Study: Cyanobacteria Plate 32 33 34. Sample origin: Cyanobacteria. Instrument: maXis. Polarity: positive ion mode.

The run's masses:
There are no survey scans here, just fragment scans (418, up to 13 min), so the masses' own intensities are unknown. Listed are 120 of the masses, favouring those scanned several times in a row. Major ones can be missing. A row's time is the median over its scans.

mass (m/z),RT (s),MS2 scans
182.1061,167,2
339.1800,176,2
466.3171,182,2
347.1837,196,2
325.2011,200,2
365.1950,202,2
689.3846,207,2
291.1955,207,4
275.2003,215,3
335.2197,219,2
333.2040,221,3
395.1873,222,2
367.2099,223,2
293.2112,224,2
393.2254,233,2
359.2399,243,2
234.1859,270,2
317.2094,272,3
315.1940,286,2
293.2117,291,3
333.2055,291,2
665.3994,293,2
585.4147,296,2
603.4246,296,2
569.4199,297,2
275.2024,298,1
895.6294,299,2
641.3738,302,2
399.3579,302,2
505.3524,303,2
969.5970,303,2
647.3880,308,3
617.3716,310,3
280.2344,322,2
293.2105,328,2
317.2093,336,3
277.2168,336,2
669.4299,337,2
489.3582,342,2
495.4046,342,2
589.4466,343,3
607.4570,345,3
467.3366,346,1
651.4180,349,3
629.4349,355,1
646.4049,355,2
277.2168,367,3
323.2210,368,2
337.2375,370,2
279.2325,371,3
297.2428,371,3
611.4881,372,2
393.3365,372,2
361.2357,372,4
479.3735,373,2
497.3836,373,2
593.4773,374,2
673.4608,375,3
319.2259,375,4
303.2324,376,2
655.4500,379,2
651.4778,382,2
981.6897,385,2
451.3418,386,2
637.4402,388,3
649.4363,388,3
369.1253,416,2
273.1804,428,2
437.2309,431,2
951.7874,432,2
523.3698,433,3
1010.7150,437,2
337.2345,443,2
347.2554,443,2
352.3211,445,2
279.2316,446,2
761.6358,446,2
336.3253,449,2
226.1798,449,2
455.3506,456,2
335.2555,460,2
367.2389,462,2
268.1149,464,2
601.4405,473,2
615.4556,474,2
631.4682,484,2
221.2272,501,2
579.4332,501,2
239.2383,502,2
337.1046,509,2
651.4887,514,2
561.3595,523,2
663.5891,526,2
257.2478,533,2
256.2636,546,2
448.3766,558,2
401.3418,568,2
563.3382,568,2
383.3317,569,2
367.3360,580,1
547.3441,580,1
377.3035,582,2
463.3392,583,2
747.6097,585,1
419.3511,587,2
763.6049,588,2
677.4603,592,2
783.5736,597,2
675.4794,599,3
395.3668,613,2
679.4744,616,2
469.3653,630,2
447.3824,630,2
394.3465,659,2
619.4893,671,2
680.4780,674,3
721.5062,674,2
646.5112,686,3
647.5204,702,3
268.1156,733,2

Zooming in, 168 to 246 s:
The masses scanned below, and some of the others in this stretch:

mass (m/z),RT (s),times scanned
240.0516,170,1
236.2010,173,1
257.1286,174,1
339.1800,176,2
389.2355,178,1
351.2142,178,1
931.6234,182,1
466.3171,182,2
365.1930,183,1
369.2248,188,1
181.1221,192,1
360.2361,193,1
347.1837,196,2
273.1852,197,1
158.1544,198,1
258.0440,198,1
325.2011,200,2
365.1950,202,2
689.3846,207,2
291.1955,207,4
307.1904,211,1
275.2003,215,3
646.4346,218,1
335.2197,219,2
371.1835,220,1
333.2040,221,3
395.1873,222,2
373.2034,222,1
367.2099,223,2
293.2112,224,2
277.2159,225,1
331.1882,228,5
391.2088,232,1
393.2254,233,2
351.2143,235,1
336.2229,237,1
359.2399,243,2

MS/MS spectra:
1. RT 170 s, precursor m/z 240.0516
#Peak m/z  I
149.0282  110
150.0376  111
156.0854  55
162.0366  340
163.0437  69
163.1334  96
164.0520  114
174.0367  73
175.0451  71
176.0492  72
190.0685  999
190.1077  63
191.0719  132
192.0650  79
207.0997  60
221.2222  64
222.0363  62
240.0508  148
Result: Ion C11H14NOS2+, likely [M+H]+ of C11H13NOS2; structure open. (p = 0.81).
Peak formulas, by exact mass: m/z 149.0282 C8H7NS+•; m/z 150.0376 C8H8NS+ loss of C3H6OS; m/z 162.0366 C9H8NS+ loss of C2H6OS; m/z 164.0520 C9H10NS+ loss of C2H4OS; m/z 174.0367 C10H8NS+; m/z 190.0685 C11H12NS+ loss of H2OS; m/z 240.0508 precursor
Ranked candidates for C11H13NOS2 [M+H]+: CSC1=Nc2ccccc2S(=O)CCC1 0.08; 3-(1,3-benzothiazol-2-yl)-3-methylsulfanylpropan-1-ol, CSC(CCO)c1nc2ccccc2s1 0.03; something else 0.89

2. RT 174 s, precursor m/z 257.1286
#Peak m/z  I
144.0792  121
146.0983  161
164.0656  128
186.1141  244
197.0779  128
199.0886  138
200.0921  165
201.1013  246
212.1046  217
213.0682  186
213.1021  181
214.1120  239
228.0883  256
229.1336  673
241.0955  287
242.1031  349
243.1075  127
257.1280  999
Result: Best ion formula, uncertain: C15H17N2O2+. This spectrum alone may not be enough to confirm it.

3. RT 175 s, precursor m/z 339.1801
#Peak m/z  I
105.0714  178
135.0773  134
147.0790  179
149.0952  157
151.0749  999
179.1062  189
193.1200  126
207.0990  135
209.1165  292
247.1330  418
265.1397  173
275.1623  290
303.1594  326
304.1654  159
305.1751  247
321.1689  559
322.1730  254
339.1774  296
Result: Ion C18H27O6+, likely [M+H]+ of C18H26O6; structure open. (p = 0.72).
Peak formulas, by exact mass: m/z 149.0952 C10H13O+ loss of C8H14O5; m/z 151.0749 C9H11O2+ loss of C9H16O4; m/z 179.1062 C11H15O2+ loss of C7H12O4; m/z 209.1165 C12H17O3+ loss of C6H10O3; m/z 247.1330 C15H19O3+ loss of C3H8O3; m/z 275.1623 C17H23O3+ loss of CH2O2 + H2O; m/z 303.1594 C18H23O4+ loss of 2 H2O; m/z 321.1689 C18H25O5+ loss of H2O; m/z 339.1774 precursor

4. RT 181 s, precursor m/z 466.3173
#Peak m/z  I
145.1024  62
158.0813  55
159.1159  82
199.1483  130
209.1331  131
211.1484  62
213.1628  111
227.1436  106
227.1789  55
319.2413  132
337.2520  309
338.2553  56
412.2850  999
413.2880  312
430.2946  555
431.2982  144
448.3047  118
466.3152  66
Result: Neutral formula C26H43NO6 ([M+H]+); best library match glycocholic acid, SMILES C12CCC(C(C)CCC(=O)NCC(=O)O)C1(C)C(O)CC1C2C(O)CC2CC(O)CCC21C.
Peak formulas, by exact mass: m/z 158.0813 C7H12NO3+ from *C(C)CCC(=O)NCC(=O)O; m/z 159.1159 C12H15+; m/z 199.1483 C15H19+; m/z 209.1331 C16H17+; m/z 211.1484 C16H19+; m/z 213.1628 C16H21+; m/z 227.1436 C16H19O+; m/z 227.1789 C17H23+; m/z 319.2413 C24H31+; m/z 337.2520 C24H33O+; m/z 412.2850 C26H38NO3+ loss of 3 H2O; m/z 430.2946 C26H40NO4+ loss of 2 H2O; m/z 448.3047 C26H42NO5+ loss of H2O; m/z 466.3152 precursor

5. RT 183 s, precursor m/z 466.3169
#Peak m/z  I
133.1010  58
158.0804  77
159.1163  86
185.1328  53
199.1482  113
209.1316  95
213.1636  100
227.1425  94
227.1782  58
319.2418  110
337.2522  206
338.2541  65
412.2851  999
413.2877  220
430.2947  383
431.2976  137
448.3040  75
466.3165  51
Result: [M+H]+, C26H43NO6, CC(CCC(=O)NCC(=O)O)C1CCC2C3C(O)CC4CC(O)CCC4(C)C3CC(O)C12C, glycocholic acid [level 2].
Peak formulas, by exact mass: m/z 158.0804 C7H12NO3+ from *C(C)CCC(=O)NCC(=O)O; m/z 159.1163 C12H15+; m/z 185.1328 C14H17+; m/z 199.1482 C15H19+; m/z 209.1316 C16H17+; m/z 213.1636 C16H21+; m/z 227.1425 C16H19O+; m/z 227.1782 C17H23+; m/z 319.2418 C24H31+; m/z 337.2522 C24H33O+; m/z 412.2851 C26H38NO3+ loss of 3 H2O; m/z 430.2947 C26H40NO4+ loss of 2 H2O; m/z 448.3040 C26H42NO5+ loss of H2O; m/z 466.3165 precursor

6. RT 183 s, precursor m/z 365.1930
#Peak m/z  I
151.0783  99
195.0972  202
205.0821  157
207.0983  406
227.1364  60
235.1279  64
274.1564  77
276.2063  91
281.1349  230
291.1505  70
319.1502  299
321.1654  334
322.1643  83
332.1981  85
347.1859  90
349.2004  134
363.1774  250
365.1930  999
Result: Mass differences fit C2H6O to 319.1502.

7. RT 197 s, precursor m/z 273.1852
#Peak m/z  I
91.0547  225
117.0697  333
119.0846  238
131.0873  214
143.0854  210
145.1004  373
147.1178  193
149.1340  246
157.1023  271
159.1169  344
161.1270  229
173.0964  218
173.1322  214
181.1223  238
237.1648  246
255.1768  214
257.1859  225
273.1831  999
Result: Composition C18H25O2+; not identified further. (p = 0.98).
Peak formulas, by exact mass: m/z 91.0547 C7H7+ loss of C11H18O2; m/z 117.0697 C9H9+ loss of C9H16O2; m/z 119.0846 C9H11+ loss of C9H14O2; m/z 143.0854 C11H11+ loss of C7H14O2; m/z 145.1004 C11H13+ loss of C7H12O2; m/z 147.1178 C11H15+ loss of C7H10O2; m/z 159.1169 C12H15+ loss of C6H10O2; m/z 173.0964 C12H13O+ loss of C6H12O; m/z 173.1322 C13H17+ loss of C5H8O2; m/z 181.1223 C11H17O2+ loss of C7H8; m/z 237.1648 C18H21+ loss of 2 H2O; m/z 273.1831 precursor

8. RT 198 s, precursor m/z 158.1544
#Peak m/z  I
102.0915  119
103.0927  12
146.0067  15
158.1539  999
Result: Ion C9H20NO+, likely [M+H]+ of C9H19NO; structure open. (p = 0.98).
Peak formulas, by exact mass: m/z 102.0915 C5H12NO+ loss of C4H8; m/z 158.1539 precursor
Ranked candidates for C9H19NO [M+H]+: N-(2-methylpropyl)pentanamide, CCCCC(=O)NCC(C)C 0.06; N,N-dibutylformamide, CCCCN(C=O)CCCC 0.03; 3-methyl-N-(2-methylpropyl)butanamide, CC(C)CNC(=O)CC(C)C 0.03; something else 0.88

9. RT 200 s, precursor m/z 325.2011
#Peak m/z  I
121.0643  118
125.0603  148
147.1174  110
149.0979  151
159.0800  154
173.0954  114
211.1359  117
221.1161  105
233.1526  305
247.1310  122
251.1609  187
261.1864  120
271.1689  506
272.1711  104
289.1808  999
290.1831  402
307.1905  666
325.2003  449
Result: Composition C18H29O5+; not identified further. (p = 0.99).
Peak formulas, by exact mass: m/z 121.0643 C8H9O+; m/z 125.0603 C7H9O2+; m/z 147.1174 C11H15+ loss of C7H14O5; m/z 159.0800 C11H11O+; m/z 173.0954 C12H13O+; m/z 221.1161 C13H17O3+ loss of C5H12O2; m/z 233.1526 C15H21O2+ loss of C3H8O3; m/z 261.1864 C17H25O2+ loss of CH2O2 + H2O; m/z 271.1689 C18H23O2+ loss of 3 H2O; m/z 289.1808 C18H25O3+ loss of 2 H2O; m/z 307.1905 C18H27O4+ loss of H2O; m/z 325.2003 precursor

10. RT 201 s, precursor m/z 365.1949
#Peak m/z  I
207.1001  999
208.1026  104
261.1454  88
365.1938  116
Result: Ion C18H30NaO6+, likely [M+Na]+ of C18H30O6; structure open. (p = 0.95).
Peak formulas, by exact mass: m/z 261.1454 C14H22NaO3+ loss of C4H8O3; m/z 365.1938 precursor

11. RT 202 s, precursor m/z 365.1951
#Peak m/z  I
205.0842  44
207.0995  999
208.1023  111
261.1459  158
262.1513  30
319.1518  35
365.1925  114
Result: Ion C18H30NaO6+, likely [M+Na]+ of C18H30O6; structure open. (p = 0.95).
Peak formulas, by exact mass: m/z 205.0842 C10H14NaO3+ loss of C8H16O3; m/z 207.0995 C10H16NaO3+ loss of C8H14O3; m/z 261.1459 C14H22NaO3+ loss of C4H8O3; m/z 365.1925 precursor

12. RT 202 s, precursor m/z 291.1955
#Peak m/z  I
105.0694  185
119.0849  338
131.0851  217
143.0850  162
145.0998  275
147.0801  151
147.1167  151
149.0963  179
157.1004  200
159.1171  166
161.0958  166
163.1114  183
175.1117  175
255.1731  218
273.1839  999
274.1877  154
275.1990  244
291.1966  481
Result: Composition C18H27O3+; not identified further. (p = 1.00).
Peak formulas, by exact mass: m/z 105.0694 C8H9+ loss of C10H18O3; m/z 119.0849 C9H11+ loss of C9H16O3; m/z 131.0851 C10H11+ loss of C8H16O3; m/z 143.0850 C11H11+ loss of C7H16O3; m/z 147.0801 C10H11O+ loss of C8H16O2; m/z 147.1167 C11H15+ loss of C7H12O3; m/z 149.0963 C10H13O+ loss of C8H14O2; m/z 157.1004 C12H13+ loss of C6H14O3; m/z 159.1171 C12H15+ loss of C6H12O3; m/z 161.0958 C11H13O+ loss of C7H14O2; m/z 163.1114 C11H15O+ loss of C7H12O2; m/z 175.1117 C12H15O+ loss of C6H12O2; m/z 255.1731 C18H23O+ loss of 2 H2O; m/z 273.1839 C18H25O2+ loss of H2O; m/z 291.1966 precursor

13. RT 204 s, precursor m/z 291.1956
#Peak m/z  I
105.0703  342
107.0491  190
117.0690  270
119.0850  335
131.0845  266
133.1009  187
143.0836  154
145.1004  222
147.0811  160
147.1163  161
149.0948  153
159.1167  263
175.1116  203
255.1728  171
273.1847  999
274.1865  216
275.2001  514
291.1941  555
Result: Composition C18H27O3+; not identified further. (p = 1.00).
Peak formulas, by exact mass: m/z 105.0703 C8H9+ loss of C10H18O3; m/z 107.0491 C7H7O+ loss of C11H20O2; m/z 117.0690 C9H9+ loss of C9H18O3; m/z 119.0850 C9H11+ loss of C9H16O3; m/z 131.0845 C10H11+ loss of C8H16O3; m/z 133.1009 C10H13+ loss of C8H14O3; m/z 145.1004 C11H13+ loss of C7H14O3; m/z 147.0811 C10H11O+ loss of C8H16O2; m/z 147.1163 C11H15+ loss of C7H12O3; m/z 159.1167 C12H15+ loss of C6H12O3; m/z 175.1116 C12H15O+ loss of C6H12O2; m/z 255.1728 C18H23O+ loss of 2 H2O; m/z 273.1847 C18H25O2+ loss of H2O; m/z 291.1941 precursor
Ranked candidates for C18H26O3 [M+H]+: Ecklonialactone A, CCC1OC(=O)CCCCC=CCC=CC2C1CC1OC12 0.06; cymatherelactone, CCC1OC(=O)CCCCC=CC2C(CC3OC32)C2CC12 0.03; something else 0.91

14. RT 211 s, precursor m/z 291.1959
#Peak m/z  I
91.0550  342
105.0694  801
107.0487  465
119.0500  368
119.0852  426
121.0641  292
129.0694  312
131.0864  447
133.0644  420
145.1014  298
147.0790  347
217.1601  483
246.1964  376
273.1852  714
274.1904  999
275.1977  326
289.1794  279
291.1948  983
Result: Composition C18H27O3+; not identified further. (p = 1.00).
Peak formulas, by exact mass: m/z 91.0550 C7H7+; m/z 105.0694 C8H9+ loss of C10H18O3; m/z 107.0487 C7H7O+ loss of C11H20O2; m/z 119.0500 C8H7O+ loss of C10H20O2; m/z 119.0852 C9H11+ loss of C9H16O3; m/z 121.0641 C8H9O+ loss of C10H18O2; m/z 129.0694 C10H9+ loss of C8H18O3; m/z 131.0864 C10H11+ loss of C8H16O3; m/z 133.0644 C9H9O+ loss of C9H18O2; m/z 145.1014 C11H13+ loss of C7H14O3; m/z 217.1601 C15H21O+ loss of C3H6O2; m/z 246.1964 C17H26O+•; m/z 273.1852 C18H25O2+ loss of H2O; m/z 291.1948 precursor

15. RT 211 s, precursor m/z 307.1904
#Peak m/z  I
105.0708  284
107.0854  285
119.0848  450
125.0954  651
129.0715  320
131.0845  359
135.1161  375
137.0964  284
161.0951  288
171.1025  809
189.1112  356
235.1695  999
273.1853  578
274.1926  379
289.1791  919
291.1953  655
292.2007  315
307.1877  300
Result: Composition C18H27O4+; not identified further. (p = 0.99).
Peak formulas, by exact mass: m/z 105.0708 C8H9+; m/z 107.0854 C8H11+; m/z 119.0848 C9H11+ loss of C9H16O4; m/z 125.0954 C8H13O+ loss of C10H14O3; m/z 131.0845 C10H11+ loss of C8H16O4; m/z 135.1161 C10H15+ loss of C8H12O4; m/z 137.0964 C9H13O+ loss of C9H14O3; m/z 161.0951 C11H13O+ loss of C7H14O3; m/z 171.1025 C9H15O3+ loss of C9H12O; m/z 189.1112 C9H17O4+ loss of C9H10; m/z 235.1695 C15H23O2+ loss of C3H4O2; m/z 289.1791 C18H25O3+ loss of H2O; m/z 307.1877 precursor

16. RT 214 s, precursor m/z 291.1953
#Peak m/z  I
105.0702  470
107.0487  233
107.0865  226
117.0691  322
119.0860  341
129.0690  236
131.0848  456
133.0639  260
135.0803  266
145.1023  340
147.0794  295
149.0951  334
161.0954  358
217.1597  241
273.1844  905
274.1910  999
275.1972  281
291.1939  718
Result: Composition C18H27O3+; not identified further. (p = 1.00).
Peak formulas, by exact mass: m/z 105.0702 C8H9+ loss of C10H18O3; m/z 107.0487 C7H7O+ loss of C11H20O2; m/z 107.0865 C8H11+ loss of C10H16O3; m/z 117.0691 C9H9+ loss of C9H18O3; m/z 119.0860 C9H11+ loss of C9H16O3; m/z 129.0690 C10H9+ loss of C8H18O3; m/z 131.0848 C10H11+ loss of C8H16O3; m/z 133.0639 C9H9O+ loss of C9H18O2; m/z 135.0803 C9H11O+ loss of C9H16O2; m/z 147.0794 C10H11O+ loss of C8H16O2; m/z 149.0951 C10H13O+ loss of C8H14O2; m/z 161.0954 C11H13O+ loss of C7H14O2; m/z 217.1597 C15H21O+ loss of C3H6O2; m/z 273.1844 C18H25O2+ loss of H2O; m/z 274.1910 C18H26O2+•; m/z 291.1939 precursor

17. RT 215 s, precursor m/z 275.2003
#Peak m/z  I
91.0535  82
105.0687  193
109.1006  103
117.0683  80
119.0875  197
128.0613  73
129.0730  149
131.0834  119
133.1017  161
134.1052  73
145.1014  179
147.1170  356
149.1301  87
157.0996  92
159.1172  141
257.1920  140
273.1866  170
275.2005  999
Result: Composition C18H27O2+; not identified further.

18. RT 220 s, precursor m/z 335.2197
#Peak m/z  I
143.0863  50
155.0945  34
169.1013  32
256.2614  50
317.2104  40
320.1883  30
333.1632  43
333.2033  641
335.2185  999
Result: Ion C18H32NaO4+, likely [M+Na]+ of C18H32O4; structure open.

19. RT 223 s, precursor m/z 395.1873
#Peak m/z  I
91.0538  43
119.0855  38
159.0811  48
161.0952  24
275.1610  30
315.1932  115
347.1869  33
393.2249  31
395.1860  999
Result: Tentative formulas, best first: C19H32NaO5S+ 0.11. Small ions: 119.0855 C9H11+, 91.0538 C7H7+.

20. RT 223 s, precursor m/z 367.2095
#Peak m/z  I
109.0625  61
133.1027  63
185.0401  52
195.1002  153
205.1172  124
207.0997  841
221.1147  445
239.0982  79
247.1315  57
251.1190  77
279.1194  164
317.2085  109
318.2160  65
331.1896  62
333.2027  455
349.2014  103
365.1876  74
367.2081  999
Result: Tentatively the lipid FA 18:2;O4 (C18H32O6, [M+Na]+). (p = 0.53).
Peak formulas, by exact mass: m/z 109.0625 C5H10NaO+; m/z 207.0997 C10H16NaO3+ loss of C8H16O3; m/z 221.1147 C11H18NaO3+ loss of C7H14O3; m/z 279.1194 C13H20NaO5+ loss of C5H12O; m/z 367.2081 precursor

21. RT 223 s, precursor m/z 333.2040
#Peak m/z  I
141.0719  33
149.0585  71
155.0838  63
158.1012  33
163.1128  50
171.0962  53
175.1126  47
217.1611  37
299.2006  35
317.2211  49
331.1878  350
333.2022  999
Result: Best ion formula, uncertain: C18H30NaO4+.

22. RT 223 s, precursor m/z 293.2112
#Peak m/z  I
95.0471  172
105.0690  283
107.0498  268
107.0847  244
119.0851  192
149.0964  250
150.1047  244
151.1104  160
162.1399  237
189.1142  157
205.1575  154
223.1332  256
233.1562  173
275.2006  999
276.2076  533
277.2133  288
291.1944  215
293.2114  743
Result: Composition C18H29O3+; not identified further. (p = 1.00).
Peak formulas, by exact mass: m/z 105.0690 C8H9+ loss of C10H20O3; m/z 107.0498 C7H7O+ loss of C11H22O2; m/z 107.0847 C8H11+ loss of C10H18O3; m/z 119.0851 C9H11+ loss of C9H18O3; m/z 149.0964 C10H13O+ loss of C8H16O2; m/z 150.1047 C10H14O+•; m/z 162.1399 C12H18+•; m/z 205.1575 C14H21O+ loss of C4H8O2; m/z 223.1332 C13H19O3+ loss of C5H10; m/z 275.2006 C18H27O2+ loss of H2O; m/z 276.2076 C18H28O2+•; m/z 293.2114 precursor

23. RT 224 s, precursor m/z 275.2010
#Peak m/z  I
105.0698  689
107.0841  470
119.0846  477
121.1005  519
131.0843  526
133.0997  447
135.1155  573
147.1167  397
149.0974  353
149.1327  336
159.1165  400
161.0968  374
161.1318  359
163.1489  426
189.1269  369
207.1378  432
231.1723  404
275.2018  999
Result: Composition C18H27O2+; not identified further. (p = 1.00).
Peak formulas, by exact mass: m/z 105.0698 C8H9+ loss of C10H18O2; m/z 119.0846 C9H11+ loss of C9H16O2; m/z 121.1005 C9H13+ loss of C9H14O2; m/z 147.1167 C11H15+ loss of C7H12O2; m/z 149.1327 C11H17+ loss of C7H10O2; m/z 159.1165 C12H15+ loss of C6H12O2; m/z 161.0968 C11H13O+ loss of C7H14O; m/z 161.1318 C12H17+ loss of C6H10O2; m/z 163.1489 C12H19+ loss of C6H8O2; m/z 189.1269 C13H17O+ loss of C5H10O; m/z 207.1378 C13H19O2+ loss of C5H8; m/z 275.2018 precursor

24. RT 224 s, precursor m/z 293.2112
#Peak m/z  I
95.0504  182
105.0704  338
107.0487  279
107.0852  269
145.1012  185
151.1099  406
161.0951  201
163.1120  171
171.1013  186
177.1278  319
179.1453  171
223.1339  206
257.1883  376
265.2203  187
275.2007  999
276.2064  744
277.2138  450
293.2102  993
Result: Composition C18H29O3+; not identified further. (p = 1.00).
Peak formulas, by exact mass: m/z 105.0704 C8H9+ loss of C10H20O3; m/z 107.0487 C7H7O+ loss of C11H22O2; m/z 107.0852 C8H11+ loss of C10H18O3; m/z 145.1012 C11H13+ loss of C7H16O3; m/z 161.0951 C11H13O+ loss of C7H16O2; m/z 163.1120 C11H15O+ loss of C7H14O2; m/z 171.1013 C9H15O3+ loss of C9H14; m/z 177.1278 C12H17O+ loss of C6H12O2; m/z 223.1339 C13H19O3+ loss of C5H10; m/z 257.1883 C18H25O+ loss of 2 H2O; m/z 275.2007 C18H27O2+ loss of H2O; m/z 276.2064 C18H28O2+•; m/z 293.2102 precursor
Ranked candidates for C18H28O3 [M+H]+: FA 18:4+1O, CCC=CCC1C(=O)C=CC1CCCCCCCC(=O)O 0.20; 10-OPDA, CCC=CCC1C=CC(=O)C1CCCCCCCC(=O)O 0.17; something else 0.63

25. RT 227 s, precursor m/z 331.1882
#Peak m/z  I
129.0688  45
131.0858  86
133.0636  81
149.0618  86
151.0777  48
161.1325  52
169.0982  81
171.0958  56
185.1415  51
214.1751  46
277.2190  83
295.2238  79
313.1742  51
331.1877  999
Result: Best ion formula, uncertain: C18H28NaO4+. A better scan would help confirm this.

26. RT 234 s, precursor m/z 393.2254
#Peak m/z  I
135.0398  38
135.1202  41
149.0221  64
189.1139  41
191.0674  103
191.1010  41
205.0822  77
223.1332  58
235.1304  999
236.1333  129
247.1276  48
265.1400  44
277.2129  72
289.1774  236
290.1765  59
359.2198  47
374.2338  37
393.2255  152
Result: Ion C20H34NaO6+, likely [M+Na]+ of C20H34O6; structure open. (p = 0.72).
Peak formulas, by exact mass: m/z 191.0674 C9H12NaO3+; m/z 205.0822 C10H14NaO3+ loss of C10H20O3; m/z 223.1332 C13H19O3+ loss of C7H15NaO3; m/z 235.1304 C12H20NaO3+ loss of C8H14O3; m/z 265.1400 C13H22NaO4+ loss of C7H12O2; m/z 277.2129 C16H30NaO2+ loss of C4H4O4; m/z 289.1774 C16H26NaO3+ loss of C4H8O3; m/z 393.2255 precursor

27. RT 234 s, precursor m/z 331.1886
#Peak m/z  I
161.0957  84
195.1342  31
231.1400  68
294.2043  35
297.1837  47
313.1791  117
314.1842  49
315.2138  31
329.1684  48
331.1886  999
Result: Best ion formula, uncertain: C18H28NaO4+. A better scan would help confirm this. (p = 0.72).
Peak formulas, by exact mass: m/z 161.0957 C11H13O+ loss of C7H15NaO3; m/z 195.1342 C10H20NaO2+ loss of C8H8O2; m/z 313.1791 C18H26NaO3+ loss of H2O; m/z 331.1886 precursor

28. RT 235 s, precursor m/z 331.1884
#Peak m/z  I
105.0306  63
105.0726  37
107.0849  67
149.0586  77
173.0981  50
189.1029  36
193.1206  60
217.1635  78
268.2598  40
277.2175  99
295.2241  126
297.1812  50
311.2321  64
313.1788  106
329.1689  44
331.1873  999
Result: Best ion formula, uncertain: C18H28NaO4+.

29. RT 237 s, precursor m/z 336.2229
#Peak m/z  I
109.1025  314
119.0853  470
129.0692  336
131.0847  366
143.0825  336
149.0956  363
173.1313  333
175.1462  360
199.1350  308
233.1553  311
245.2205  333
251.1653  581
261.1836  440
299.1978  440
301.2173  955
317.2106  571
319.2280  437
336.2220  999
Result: Small ions: 129.0692 C10H9+, 119.0853 C9H11+.

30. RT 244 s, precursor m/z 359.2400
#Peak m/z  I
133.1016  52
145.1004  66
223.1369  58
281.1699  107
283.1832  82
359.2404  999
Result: Best ion formula, uncertain: C17H36NaO6+. This ion alone may not settle the call.

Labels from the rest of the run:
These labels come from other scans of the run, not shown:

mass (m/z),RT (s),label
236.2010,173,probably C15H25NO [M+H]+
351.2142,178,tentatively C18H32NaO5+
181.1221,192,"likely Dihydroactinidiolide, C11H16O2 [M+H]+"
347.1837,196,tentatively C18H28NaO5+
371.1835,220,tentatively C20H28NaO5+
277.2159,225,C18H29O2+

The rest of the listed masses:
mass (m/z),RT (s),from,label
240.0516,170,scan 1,probably C11H13NOS2 [M+H]+
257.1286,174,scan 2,tentatively C15H17N2O2+
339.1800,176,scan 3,probably C18H26O6 [M+H]+
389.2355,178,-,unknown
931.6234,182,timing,probably [2M+H]+ of the molecule that gives 466.3171 (putatively glycocholic acid)
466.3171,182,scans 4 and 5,"putatively glycocholic acid, C26H43NO6 [M+H]+"
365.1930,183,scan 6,unknown
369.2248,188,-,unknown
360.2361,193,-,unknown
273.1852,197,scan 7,C18H25O2+
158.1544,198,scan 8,probably C9H19NO [M+H]+
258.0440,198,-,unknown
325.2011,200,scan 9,C18H29O5+
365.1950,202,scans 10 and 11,probably C18H30O6 [M+Na]+
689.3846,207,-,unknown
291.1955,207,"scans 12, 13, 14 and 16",C18H27O3+
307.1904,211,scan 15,C18H27O4+
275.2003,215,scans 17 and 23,probably C18H27O2+
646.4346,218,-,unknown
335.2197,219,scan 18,probably C18H32O4 [M+Na]+
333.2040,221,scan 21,tentatively C18H30NaO4+
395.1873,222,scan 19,unknown
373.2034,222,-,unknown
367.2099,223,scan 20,"tentatively FA 18:2;O4, C18H32O6 [M+Na]+"
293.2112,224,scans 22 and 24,C18H29O3+
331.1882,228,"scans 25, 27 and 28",tentatively C18H28NaO4+
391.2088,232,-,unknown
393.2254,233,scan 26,probably C20H34O6 [M+Na]+
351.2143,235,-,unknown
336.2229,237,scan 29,unknown
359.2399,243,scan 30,tentatively C17H36NaO6+

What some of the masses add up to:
- At 182 s, 2 masses probably come from one molecule, putatively glycocholic acid (C26H43NO6): 466.3171 [M+H]+ and 931.6234 [2M+H]+.